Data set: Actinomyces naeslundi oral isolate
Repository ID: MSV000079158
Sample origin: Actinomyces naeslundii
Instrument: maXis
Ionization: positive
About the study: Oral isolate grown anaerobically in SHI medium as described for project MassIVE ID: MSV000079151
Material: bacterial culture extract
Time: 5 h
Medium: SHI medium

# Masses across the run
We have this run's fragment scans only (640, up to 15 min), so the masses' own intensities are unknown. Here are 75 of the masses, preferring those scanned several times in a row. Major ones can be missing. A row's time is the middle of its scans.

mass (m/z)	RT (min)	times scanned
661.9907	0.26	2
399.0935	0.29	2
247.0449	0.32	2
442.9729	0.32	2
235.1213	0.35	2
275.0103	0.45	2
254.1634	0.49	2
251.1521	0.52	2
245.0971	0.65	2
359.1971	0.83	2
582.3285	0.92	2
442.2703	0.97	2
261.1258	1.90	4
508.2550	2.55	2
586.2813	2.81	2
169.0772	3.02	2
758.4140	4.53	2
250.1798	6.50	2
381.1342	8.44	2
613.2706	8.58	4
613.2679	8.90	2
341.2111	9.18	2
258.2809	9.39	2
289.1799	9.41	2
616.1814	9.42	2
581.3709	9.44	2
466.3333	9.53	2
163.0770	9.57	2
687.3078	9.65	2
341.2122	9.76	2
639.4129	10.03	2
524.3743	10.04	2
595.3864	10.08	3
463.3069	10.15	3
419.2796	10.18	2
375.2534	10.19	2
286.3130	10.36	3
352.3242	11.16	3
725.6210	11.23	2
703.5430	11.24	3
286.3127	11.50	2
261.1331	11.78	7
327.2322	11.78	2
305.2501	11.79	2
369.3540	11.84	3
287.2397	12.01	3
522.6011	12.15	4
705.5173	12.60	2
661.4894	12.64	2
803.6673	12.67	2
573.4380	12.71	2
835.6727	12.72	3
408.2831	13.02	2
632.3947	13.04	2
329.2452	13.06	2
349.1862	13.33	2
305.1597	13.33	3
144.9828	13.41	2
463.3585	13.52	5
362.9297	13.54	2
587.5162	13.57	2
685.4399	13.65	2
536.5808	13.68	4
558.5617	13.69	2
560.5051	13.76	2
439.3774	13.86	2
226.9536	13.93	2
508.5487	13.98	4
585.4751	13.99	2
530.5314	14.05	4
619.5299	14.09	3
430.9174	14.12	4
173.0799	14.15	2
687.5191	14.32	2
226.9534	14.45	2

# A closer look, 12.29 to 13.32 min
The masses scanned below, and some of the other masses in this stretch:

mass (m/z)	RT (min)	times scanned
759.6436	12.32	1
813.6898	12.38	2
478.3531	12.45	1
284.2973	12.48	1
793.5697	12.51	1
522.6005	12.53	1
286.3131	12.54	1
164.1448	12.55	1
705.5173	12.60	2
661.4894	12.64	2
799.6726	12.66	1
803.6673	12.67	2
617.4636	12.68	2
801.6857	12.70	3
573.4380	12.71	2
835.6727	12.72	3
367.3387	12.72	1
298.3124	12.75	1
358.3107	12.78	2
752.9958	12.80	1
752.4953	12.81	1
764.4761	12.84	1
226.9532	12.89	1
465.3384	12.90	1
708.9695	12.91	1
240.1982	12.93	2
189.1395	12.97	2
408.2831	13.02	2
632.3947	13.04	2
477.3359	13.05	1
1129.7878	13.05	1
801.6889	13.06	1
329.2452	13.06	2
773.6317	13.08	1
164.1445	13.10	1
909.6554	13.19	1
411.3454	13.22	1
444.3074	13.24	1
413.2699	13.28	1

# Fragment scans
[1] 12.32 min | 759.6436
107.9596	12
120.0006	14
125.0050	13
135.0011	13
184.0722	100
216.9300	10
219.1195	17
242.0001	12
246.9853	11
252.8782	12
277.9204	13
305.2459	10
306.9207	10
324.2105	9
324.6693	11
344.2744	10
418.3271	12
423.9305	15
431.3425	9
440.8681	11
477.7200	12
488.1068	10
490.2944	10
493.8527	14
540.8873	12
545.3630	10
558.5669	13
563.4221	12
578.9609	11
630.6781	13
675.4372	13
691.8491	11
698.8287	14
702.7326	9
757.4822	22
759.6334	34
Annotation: Likely the lipid SM 38:1;O2 (C43H87N2O6P, [M+H]+). Much of the strong signal is not assigned to this ion.

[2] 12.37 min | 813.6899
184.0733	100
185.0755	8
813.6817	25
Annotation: Tentatively the lipid SM 42:2;O2 (C47H93N2O6P, [M+H]+). This scan alone may not settle the call. Confidence 0.65.
Fragment ions:
  184.0733 C5H15NO4P+
  813.6817 C47H94N2O6P+ precursor

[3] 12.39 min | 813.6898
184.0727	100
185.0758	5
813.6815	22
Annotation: Tentative composition C47H94N2O6P+. This scan alone may not settle the call. Confidence 0.81.
Fragment ions:
  184.0727 C5H15NO4P+
  813.6815 C47H94N2O6P+ precursor

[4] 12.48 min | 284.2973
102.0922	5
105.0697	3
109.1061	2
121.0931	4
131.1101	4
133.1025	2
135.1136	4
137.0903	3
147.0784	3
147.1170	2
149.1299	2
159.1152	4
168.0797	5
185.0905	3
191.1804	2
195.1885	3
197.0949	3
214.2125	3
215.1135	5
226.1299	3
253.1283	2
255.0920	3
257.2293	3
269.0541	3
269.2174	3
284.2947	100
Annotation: Tentative composition C18H38NO+. This scan alone may not settle the call.

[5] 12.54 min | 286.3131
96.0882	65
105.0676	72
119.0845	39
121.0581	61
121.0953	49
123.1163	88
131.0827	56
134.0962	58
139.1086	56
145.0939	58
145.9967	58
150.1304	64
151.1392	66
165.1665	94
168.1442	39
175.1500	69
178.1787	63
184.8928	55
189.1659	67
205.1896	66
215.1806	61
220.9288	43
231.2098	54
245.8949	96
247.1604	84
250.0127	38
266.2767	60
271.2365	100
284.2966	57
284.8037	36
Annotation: Composition C18H40NO+; not identified further. This scan alone may not settle the call.

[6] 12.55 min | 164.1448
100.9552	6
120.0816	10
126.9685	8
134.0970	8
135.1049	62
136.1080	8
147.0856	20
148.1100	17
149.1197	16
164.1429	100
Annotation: C11H18N+; most likely C11H17N as [M+H]+. No structure assigned.

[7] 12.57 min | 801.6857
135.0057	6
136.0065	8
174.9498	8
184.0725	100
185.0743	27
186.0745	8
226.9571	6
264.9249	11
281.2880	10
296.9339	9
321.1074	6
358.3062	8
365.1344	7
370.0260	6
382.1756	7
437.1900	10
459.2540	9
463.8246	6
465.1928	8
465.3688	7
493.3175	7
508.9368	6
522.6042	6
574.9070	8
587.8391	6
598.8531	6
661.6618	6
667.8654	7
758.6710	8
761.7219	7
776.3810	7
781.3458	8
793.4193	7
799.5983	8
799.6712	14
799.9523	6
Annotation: Likely the lipid SM 41:1;O2 (C46H93N2O6P, [M+H]+). Confidence 0.75.
Fragment ions:
  184.0725 C5H15NO4P+
  465.3688 C25H54O5P+

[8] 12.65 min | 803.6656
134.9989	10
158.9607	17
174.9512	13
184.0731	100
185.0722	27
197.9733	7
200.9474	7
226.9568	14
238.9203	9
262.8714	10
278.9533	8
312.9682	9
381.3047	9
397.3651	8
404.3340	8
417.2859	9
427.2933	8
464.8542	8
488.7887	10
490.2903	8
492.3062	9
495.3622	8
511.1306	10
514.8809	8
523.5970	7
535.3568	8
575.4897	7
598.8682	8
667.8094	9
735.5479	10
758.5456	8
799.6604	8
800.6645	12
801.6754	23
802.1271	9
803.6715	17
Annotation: Tentative composition C45H92N2O7P+.
Fragment ions:
  184.0731 C5H15NO4P+
  397.3651 C25H49O3+
  417.2859 C21H42N2O4P+
  492.3062 C24H47NO7P+
  575.4897 C32H68N2O4P+

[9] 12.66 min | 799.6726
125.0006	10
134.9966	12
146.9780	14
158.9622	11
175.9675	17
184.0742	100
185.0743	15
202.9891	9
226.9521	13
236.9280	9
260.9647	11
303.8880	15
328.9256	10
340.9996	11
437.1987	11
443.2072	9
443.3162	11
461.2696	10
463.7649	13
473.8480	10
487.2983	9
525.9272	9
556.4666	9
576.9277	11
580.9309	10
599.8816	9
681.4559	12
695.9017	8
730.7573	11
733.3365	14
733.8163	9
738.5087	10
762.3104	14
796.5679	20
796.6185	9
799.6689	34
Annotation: Likely the lipid SM 41:2;O2 (C46H91N2O6P, [M+H]+).

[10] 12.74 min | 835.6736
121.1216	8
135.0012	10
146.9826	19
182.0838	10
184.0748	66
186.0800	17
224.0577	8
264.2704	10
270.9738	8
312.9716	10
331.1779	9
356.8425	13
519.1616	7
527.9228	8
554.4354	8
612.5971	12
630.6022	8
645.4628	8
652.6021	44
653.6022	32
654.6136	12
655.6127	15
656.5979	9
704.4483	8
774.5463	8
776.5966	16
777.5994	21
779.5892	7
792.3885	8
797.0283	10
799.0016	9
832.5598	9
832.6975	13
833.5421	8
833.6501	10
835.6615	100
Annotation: Composition C47H93N2NaO6P+; not identified further. This ion alone may not settle the call.

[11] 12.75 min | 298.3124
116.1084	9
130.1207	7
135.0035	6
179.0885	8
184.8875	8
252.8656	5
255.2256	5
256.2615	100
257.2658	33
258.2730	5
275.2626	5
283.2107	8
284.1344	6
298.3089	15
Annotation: Tentative composition C19H40NO+. This scan alone may not settle the call. Confidence 0.80.
Chance of each structure for C19H39NO [M+H]+:
  Hexadecanoic acid propylamide, CCCCCCCCCCCCCCCC(=O)NCCC: 0.10
  none of these: 0.90
Fragment ions:
  256.2615 C16H34NO+ loss of C3H6
  298.3089 C19H40NO+ precursor

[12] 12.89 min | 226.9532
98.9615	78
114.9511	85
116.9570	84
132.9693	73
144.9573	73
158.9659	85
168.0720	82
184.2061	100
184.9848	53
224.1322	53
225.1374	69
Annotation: Reads as salt cluster ion. Confidence 0.65.

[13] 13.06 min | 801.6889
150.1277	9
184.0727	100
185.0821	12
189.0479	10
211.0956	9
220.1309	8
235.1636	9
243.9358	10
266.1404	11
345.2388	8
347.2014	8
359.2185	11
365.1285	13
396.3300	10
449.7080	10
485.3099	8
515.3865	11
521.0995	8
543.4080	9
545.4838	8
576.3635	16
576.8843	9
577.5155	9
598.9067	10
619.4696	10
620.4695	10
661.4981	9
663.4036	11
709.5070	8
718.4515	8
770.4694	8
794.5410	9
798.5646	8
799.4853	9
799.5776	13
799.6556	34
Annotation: Tentatively the lipid SM 41:1;O2 (C46H93N2O6P, [M+H]+).

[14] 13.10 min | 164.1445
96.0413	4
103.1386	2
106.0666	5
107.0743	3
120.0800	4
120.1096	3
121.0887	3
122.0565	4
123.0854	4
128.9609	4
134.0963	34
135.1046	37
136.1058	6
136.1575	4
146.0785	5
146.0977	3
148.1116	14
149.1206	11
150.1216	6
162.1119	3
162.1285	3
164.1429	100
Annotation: C11H18N+; most likely C11H17N as [M+H]+. No structure assigned. Confidence 0.97.
Fragment ions:
  120.0800 C8H10N+ loss of C3H8
  134.0963 C9H12N+ loss of C2H6
  135.1046 C9H13N+•
  148.1116 C10H14N+ loss of CH4
  164.1429 C11H18N+ precursor

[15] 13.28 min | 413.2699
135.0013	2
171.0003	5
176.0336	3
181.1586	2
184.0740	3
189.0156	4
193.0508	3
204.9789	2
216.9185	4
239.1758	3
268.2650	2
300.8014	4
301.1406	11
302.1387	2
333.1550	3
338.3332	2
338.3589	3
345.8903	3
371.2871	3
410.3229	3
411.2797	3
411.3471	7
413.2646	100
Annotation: Tentatively Diisooctyl phthalate, CC(C)CCCCCOC(=O)c1ccccc1C(=O)OCCCCCC(C)C or a related isomer (C24H38O4, [M+Na]+).

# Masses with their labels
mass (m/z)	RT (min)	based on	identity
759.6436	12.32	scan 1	likely SM 38:1;O2, C43H87N2O6P [M+H]+ (the spectrum may be mixed)
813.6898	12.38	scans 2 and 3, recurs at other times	tentatively SM 42:2;O2, C47H93N2O6P [M+H]+ (perhaps background, or a peak's tail)
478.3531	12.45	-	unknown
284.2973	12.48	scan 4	tentatively C18H38NO+
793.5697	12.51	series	probably a PEG-type polymer or detergent, in a series 44.026 Da apart in neutral mass
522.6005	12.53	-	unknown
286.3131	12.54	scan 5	probably C18H40NO+
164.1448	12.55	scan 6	probably C11H17N [M+H]+
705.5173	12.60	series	probably a PEG-type polymer or detergent, in a series 44.026 Da apart in neutral mass
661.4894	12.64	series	probably a PEG-type polymer or detergent, in a series 44.026 Da apart in neutral mass
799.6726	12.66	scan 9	likely SM 41:2;O2, C46H91N2O6P [M+H]+
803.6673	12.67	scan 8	tentatively C45H92N2O7P+
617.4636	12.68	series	probably a PEG-type polymer or detergent, in a series 44.026 Da apart in neutral mass
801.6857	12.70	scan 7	likely SM 41:1;O2, C46H93N2O6P [M+H]+
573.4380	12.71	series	probably a PEG-type polymer or detergent, in a series 44.026 Da apart in neutral mass
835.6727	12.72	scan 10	probably C47H93N2NaO6P+
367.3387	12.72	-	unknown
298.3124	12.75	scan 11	tentatively C19H40NO+
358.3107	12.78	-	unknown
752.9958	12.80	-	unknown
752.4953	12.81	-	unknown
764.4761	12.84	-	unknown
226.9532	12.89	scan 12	probably a salt cluster ion
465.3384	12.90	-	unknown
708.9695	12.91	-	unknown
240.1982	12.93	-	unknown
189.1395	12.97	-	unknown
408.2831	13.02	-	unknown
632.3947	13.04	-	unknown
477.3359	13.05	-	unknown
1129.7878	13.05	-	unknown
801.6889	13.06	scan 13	tentatively SM 41:1;O2, C46H93N2O6P [M+H]+
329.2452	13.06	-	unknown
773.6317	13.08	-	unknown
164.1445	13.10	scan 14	probably C11H17N [M+H]+
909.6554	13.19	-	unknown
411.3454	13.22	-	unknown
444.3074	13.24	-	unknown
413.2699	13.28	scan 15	tentatively Diisooctyl phthalate or an isomer, C24H38O4 [M+Na]+, usually a lab contaminant